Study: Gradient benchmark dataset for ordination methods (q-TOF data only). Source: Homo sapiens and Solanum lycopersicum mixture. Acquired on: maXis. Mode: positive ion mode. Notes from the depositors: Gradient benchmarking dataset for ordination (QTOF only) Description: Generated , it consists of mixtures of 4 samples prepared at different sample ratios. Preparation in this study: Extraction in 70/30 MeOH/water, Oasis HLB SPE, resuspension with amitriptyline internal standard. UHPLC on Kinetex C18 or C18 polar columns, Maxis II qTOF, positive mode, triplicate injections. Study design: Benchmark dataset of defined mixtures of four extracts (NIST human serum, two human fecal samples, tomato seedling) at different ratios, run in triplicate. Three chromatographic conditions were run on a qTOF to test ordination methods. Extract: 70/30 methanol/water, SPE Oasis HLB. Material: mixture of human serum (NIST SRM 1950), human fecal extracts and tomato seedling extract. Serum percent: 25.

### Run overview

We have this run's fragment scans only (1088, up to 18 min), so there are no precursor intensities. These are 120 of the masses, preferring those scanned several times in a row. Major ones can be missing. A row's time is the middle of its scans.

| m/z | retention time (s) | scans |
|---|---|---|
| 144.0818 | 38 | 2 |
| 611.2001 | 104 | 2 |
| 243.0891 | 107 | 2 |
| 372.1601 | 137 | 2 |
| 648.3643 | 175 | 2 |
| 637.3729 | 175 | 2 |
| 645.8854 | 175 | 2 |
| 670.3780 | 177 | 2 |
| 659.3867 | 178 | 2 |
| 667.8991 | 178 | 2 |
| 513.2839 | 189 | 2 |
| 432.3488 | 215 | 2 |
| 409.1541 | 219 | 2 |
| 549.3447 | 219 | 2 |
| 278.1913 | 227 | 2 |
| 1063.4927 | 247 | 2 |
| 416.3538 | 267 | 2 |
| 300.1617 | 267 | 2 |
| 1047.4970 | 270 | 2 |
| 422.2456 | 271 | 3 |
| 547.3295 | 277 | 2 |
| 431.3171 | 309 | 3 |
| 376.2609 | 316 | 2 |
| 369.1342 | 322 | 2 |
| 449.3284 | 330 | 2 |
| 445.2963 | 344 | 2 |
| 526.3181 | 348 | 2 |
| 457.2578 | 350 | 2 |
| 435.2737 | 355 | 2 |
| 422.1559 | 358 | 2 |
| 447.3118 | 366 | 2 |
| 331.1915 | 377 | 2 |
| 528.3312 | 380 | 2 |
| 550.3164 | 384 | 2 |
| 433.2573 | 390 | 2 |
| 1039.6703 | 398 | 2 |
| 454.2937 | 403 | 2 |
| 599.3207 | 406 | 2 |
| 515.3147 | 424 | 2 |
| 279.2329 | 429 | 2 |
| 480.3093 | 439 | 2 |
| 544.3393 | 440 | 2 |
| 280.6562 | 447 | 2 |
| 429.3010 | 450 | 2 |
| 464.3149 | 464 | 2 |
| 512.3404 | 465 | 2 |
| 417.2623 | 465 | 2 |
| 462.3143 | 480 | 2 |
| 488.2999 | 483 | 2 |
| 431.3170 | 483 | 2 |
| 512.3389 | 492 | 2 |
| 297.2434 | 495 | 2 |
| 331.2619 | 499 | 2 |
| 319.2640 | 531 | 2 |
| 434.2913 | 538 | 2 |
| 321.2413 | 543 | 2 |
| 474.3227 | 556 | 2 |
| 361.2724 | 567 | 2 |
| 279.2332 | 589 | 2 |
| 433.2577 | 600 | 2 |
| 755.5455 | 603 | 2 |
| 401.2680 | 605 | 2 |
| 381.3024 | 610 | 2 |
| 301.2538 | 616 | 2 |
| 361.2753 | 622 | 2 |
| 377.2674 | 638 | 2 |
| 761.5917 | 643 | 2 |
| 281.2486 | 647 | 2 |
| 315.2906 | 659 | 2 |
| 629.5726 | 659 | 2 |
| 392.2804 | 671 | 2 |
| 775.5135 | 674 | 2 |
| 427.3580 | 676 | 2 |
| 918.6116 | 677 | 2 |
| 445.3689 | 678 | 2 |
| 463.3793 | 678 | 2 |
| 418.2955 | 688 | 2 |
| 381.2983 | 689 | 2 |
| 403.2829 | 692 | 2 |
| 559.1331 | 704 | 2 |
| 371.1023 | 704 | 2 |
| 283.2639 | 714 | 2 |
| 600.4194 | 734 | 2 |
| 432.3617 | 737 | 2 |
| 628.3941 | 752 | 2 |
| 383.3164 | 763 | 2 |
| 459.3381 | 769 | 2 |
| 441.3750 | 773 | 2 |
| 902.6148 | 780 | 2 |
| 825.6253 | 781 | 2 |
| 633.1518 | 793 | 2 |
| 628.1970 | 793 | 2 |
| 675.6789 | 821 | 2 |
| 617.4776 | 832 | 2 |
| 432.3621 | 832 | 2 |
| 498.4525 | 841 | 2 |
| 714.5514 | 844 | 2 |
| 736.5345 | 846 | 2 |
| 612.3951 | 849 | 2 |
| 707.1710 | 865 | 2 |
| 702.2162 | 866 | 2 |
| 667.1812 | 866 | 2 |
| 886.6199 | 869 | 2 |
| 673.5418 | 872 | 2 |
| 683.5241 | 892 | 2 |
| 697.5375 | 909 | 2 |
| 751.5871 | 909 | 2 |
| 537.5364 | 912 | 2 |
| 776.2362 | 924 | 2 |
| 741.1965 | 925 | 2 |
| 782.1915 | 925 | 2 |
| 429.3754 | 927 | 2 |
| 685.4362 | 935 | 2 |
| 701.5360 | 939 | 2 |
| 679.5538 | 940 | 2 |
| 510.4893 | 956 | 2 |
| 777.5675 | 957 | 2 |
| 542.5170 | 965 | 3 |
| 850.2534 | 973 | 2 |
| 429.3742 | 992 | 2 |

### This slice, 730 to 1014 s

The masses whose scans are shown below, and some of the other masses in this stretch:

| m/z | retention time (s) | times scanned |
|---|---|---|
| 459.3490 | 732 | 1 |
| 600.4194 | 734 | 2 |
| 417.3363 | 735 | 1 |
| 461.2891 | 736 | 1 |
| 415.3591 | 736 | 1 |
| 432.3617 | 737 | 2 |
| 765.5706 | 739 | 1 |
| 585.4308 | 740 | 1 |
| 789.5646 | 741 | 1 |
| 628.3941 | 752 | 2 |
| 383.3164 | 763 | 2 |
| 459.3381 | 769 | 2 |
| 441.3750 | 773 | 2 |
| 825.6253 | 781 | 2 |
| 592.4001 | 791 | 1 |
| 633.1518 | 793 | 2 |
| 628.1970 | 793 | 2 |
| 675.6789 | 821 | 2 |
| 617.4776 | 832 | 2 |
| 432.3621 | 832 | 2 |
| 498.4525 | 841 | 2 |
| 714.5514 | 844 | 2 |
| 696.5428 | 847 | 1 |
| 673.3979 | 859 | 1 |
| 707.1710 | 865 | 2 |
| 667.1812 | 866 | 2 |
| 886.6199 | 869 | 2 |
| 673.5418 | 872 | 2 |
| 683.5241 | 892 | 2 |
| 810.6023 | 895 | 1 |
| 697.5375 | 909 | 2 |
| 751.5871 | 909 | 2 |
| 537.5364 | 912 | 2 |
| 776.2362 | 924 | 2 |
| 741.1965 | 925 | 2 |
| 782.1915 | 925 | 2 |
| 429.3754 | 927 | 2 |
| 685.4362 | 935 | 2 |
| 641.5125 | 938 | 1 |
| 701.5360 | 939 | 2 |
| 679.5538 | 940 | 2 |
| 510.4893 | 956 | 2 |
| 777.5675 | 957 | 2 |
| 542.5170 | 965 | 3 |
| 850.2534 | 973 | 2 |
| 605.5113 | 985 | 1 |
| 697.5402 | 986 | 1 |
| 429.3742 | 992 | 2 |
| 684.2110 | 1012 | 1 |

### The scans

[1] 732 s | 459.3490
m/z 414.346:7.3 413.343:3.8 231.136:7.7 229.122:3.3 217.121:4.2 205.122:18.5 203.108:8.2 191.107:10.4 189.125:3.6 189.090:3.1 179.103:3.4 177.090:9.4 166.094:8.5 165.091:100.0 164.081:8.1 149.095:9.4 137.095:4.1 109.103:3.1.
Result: Likely formula C29H46O4 ([M+H]+, ion C29H47O4+). Likely class: Prenol lipids. A better scan would help confirm this.
Peak formulas, by exact mass:
  205.122: C13H17O2+
  191.107: C12H15O2+
  165.091: C10H13O2+

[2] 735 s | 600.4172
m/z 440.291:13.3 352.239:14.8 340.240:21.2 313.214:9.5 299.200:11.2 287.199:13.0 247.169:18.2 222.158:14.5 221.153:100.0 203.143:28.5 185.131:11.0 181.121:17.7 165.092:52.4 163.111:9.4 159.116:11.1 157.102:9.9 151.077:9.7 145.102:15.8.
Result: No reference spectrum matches. No formula scored well. Small ions: 165.092 C10H13O2+, 159.116 C12H15+.

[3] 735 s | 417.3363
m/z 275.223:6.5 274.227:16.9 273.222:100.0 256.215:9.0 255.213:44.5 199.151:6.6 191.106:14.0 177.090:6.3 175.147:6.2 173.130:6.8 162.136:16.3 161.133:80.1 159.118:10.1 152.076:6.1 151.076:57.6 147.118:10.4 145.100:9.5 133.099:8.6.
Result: [M+H]+ of C27H44O3; a weak lead is Tigogenin, CC1CCC2(OC1)OC1CC3C4CCC5CC(O)CCC5(C)C4CCC3(C)C1C2C or something close to it. A better scan would help confirm this.
Chance of each structure for C27H44O3 [M+H]+:
  Tigogenin, CC1CCC2(OC1)OC1CC3C4CCC5CC(O)CCC5(C)C4CCC3(C)C1C2C (20%)
  CC1CCC2(OC1)OC1CC3C4CCC5CCCCC5(C)C4CC(O)C3(C)C1C2C (5%)
  CC1CCC2(OC1)OC1CC3C4CCC5CCC(O)CC5(C)C4CCC3(C)C1C2C (5%)
  CC1=C(CCC(C)CO)OC2CC3C4CCC5CC(O)CCC5(C)C4CCC3(C)C12 (4%)
  CC1COC(C2OC3CC4C5CCC6CC(O)CCC6(C)C5CCC4(C)C3C2C)C1 (3%)
  not listed (63%)
Peak formulas, by exact mass:
  273.222: C19H29O+
  191.106: C12H15O2+
  161.133: C12H17+
  151.076: C9H11O2+

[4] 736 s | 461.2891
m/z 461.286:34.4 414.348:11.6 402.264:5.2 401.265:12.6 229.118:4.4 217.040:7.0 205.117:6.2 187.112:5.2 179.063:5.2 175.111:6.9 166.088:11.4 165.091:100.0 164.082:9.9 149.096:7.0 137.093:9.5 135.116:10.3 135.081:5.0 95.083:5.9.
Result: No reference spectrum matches. No formula scored well. Losses from the precursor: C2H4O2 to 401.265. Small ions: 149.096 C10H13O+, 135.116 C10H15+.

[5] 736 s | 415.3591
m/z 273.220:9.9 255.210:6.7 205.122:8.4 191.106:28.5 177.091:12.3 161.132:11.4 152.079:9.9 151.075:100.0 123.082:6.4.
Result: Ion formula probably C28H47O2+. Likely class: Prenol lipids.
Chance of each structure for C28H46O2 [M+H]+:
  CC(C)=CCCC(C)CCCC(C)CCCC1(C)CCc2cc(O)c(C)c(C)c2O1 (24%)
  CC(C)=CCCC(C)CCCC(C)CCCC1(C)CCc2c(C)c(O)cc(C)c2O1 (13%)
  not listed (63%)
Peak formulas, by exact mass:
  273.220: C19H29O+
  255.210: C19H27+
  205.122: C13H17O2+
  191.106: C12H15O2+
  177.091: C11H13O2+
  161.132: C12H17+
  151.075: C9H11O2+

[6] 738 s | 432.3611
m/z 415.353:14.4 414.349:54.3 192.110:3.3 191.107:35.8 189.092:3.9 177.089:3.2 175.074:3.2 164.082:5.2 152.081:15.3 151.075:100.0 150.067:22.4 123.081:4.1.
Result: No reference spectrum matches. Tentative formulas, best first: C26H46N3O2+, score 0.27. Losses from the precursor: H2O to 414.349.

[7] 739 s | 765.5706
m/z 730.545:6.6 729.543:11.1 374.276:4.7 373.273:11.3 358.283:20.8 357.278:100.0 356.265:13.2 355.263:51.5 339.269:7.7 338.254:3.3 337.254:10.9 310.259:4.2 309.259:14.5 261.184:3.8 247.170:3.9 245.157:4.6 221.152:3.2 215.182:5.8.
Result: Ion formula probably C48H77O7+.
Chance of each structure for C48H76O7 [M+H]+:
  CC(CCC(=O)OC1CCC2(C)C(CCC3C2CC(O)C2(C)C(C(C)CCC(=O)O)CCC32)C1)C1CCC2C3CCC4CC(O)CCC4(C)C3CC(=O)C12C (14%)
  not listed (86%)
Peak formulas, by exact mass:
  729.543: C48H73O5+
  373.273: C24H37O3+
  357.278: C24H37O2+
  355.263: C24H35O2+
  339.269: C24H35O+
  337.254: C24H33O+
  309.259: C23H33+

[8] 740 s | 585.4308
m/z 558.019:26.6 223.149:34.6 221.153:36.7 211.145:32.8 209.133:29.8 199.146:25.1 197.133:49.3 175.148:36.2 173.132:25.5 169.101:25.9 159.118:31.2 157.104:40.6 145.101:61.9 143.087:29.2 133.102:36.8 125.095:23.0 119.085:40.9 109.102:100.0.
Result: Likely formula C40H56O3 ([M+H]+, ion C40H57O3+). Likely class: Prenol lipids.
Chance of each structure for C40H56O3 [M+H]+:
  Antheraxanthin, CC(C=CC=C(C)C=CC1=C(C)CC(O)CC1(C)C)=CC=CC=C(C)C=CC=C(C)C=CC12OC1(C)CC(O)CC2(C)C (24%)
  capsanthin, CC(C=CC=C(C)C=CC(=O)C1(C)CC(O)CC1(C)C)=CC=CC=C(C)C=CC=C(C)C=CC1=C(C)CC(O)CC1(C)C (21%)
  CC(=O)CCCC(C)(C)C(=O)C=CC(C)=CC=CC(C)=CC=CC=C(C)C=CC=C(C)C=CC12OC1(C)CCCC2(C)C (4%)
  not listed (51%)
Peak formulas, by exact mass:
  223.149: C17H19+
  221.153: C14H21O2+
  209.133: C16H17+
  197.133: C15H17+
  175.148: C13H19+
  173.132: C13H17+
  169.101: C13H13+
  159.118: C12H15+
  145.101: C11H13+
  143.087: C11H11+
  133.102: C10H13+
  125.095: C8H13O+
  119.085: C9H11+
  109.102: C8H13+

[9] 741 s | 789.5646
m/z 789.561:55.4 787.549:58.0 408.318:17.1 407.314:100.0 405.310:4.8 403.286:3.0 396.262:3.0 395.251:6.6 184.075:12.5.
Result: [M+Na]+ of C48H78O7; a weak lead is CC(CCC(=O)OC1CCC2(C)C(C1)CC(O)C1C2CCC2(C)C(C(C)CCC(=O)O)CCC12)C1CCC2C3CC(O)C4CC(O)CCC4(C)C3CCC12C or something close to it. Another ion of the same compound would help confirm this.

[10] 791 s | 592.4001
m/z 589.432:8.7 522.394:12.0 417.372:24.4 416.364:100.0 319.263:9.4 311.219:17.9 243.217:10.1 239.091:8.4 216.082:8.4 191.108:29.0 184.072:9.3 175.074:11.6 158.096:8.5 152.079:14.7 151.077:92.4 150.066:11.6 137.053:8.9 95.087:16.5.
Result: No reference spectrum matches. No formula scored well. Losses from the precursor: C6H8O6 to 416.364. Small ions: 158.096 C11H12N+.

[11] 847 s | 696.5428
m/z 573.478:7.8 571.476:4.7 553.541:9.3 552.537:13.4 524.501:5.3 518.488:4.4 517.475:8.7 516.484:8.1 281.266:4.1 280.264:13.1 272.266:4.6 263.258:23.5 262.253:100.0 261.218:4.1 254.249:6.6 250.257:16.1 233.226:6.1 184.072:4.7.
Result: Likely formula C40H73NO8 ([M+H]+, ion C40H74NO8+). Likely class: Sphingolipids.
Peak formulas, by exact mass:
  552.537: C35H70NO3+
  517.475: C38H61+
  280.264: C18H34NO+
  262.253: C18H32N+
  254.249: C16H32NO+
  233.226: C17H29+

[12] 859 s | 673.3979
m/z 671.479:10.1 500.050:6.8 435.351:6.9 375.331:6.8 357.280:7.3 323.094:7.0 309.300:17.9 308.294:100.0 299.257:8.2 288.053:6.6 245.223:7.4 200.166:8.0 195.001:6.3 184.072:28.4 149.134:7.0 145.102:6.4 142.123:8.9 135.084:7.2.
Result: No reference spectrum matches. No formula scored well. Small ions: 145.102 C11H13+, 142.123 C8H16NO+.

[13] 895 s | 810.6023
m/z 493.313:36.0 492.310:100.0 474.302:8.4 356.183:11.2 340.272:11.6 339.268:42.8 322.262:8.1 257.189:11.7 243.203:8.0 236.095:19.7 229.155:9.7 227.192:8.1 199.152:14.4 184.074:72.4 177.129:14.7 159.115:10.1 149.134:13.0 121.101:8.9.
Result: [M+H]+ of PC 38:4, C46H84NO8P (rule-based lipid annotation). Only the total of carbons and double bonds is known.
Peak formulas, by exact mass:
  492.310: C24H47NO7P+
  356.183: C14H31NO7P+
  339.268: C24H35O+
  184.074: C5H15NO4P+
  121.101: C9H13+

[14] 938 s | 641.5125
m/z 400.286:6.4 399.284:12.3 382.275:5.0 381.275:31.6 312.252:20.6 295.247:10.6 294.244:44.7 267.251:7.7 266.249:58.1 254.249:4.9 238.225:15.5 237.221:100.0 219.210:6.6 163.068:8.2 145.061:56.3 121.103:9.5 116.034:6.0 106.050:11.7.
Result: Ion formula C36H69N2O7+; adduct and structure open. Likely class: Carboxylic acids and derivatives.
Peak formulas, by exact mass:
  399.284: C21H39N2O5+
  381.275: C21H37N2O4+
  312.252: C18H34NO3+
  294.244: C18H32NO2+
  266.249: C17H32NO+
  254.249: C16H32NO+
  237.221: C16H29O+
  219.210: C16H27+
  145.061: C5H9N2O3+
  116.034: C4H6NO3+
  106.050: C3H8NO3+

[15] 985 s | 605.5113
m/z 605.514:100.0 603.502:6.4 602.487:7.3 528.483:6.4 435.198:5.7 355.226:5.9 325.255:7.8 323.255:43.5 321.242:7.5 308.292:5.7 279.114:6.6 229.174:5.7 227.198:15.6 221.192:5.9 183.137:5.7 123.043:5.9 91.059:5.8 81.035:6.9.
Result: Ion formula probably C36H70NaO5+. Another ion of the same compound would help confirm this.

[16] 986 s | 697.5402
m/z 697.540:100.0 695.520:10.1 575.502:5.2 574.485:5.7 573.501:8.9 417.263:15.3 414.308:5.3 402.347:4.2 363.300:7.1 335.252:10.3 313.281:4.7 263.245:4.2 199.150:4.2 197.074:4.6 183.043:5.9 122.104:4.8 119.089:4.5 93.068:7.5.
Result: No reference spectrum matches. No formula scored well.

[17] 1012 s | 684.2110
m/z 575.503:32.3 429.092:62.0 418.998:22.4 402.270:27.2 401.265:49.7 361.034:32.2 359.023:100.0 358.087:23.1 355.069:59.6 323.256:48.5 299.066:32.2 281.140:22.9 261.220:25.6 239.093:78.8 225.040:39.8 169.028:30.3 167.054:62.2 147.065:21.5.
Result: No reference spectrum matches. No formula scored well.

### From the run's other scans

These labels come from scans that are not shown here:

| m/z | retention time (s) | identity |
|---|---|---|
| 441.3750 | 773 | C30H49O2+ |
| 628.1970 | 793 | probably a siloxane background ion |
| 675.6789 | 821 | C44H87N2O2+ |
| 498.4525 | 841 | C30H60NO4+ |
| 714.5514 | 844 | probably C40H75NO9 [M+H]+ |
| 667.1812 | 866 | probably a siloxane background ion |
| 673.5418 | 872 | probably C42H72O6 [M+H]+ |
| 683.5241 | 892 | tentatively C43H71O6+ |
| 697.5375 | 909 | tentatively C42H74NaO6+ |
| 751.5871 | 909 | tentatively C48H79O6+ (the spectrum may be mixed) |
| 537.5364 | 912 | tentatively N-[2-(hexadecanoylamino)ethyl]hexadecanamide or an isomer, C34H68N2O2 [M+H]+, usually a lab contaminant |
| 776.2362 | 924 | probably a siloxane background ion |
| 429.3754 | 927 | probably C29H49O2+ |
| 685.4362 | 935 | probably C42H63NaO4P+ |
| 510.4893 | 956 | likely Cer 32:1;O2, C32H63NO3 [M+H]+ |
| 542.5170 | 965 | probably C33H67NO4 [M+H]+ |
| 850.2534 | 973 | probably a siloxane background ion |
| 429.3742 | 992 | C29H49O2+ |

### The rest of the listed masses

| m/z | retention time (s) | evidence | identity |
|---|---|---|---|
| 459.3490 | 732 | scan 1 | probably C29H46O4 [M+H]+ |
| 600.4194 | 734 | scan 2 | not assigned |
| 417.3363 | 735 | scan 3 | tentatively Tigogenin or an isomer, C27H44O3 [M+H]+ |
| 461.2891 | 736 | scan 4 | not assigned |
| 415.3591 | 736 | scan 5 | tentatively C28H47O2+ |
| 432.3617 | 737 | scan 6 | not assigned |
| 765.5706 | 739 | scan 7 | tentatively C48H77O7+ |
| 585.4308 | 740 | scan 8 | probably C40H56O3 [M+H]+ |
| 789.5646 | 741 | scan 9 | tentatively CC(CCC(=O)OC1CCC2(C)C(C1)CC(O)C1C2CCC2(C)C(C(C)CCC(=O)O)CCC12)C1CCC2C3CC(O)C4CC(O)CCC4(C)C3CCC12C or an isomer, C48H78O7 [M+Na]+ |
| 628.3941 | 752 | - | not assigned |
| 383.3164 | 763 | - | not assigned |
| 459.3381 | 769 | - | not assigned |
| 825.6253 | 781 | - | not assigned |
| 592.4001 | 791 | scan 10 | not assigned |
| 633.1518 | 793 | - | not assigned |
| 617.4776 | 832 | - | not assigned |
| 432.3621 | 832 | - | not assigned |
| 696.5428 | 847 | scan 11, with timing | probably [M+H-H2O]+ of the molecule that gives 714.5514 (C40H75NO9) |
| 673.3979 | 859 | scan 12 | not assigned |
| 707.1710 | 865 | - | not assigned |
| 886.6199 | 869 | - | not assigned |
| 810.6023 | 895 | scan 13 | PC 38:4, C46H84NO8P [M+H]+ |
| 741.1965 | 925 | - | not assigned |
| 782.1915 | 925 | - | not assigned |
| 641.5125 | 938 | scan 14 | C36H69N2O7+ |
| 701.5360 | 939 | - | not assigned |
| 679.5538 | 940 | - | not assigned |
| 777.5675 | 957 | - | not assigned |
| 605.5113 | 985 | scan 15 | tentatively C36H70NaO5+ |
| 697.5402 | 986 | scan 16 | not assigned |
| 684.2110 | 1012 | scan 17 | not assigned |

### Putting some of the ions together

- At 844 s, 2 masses probably come from one molecule, C40H75NO9: 714.5514 [M+H]+ and 696.5428 [M+H-H2O]+.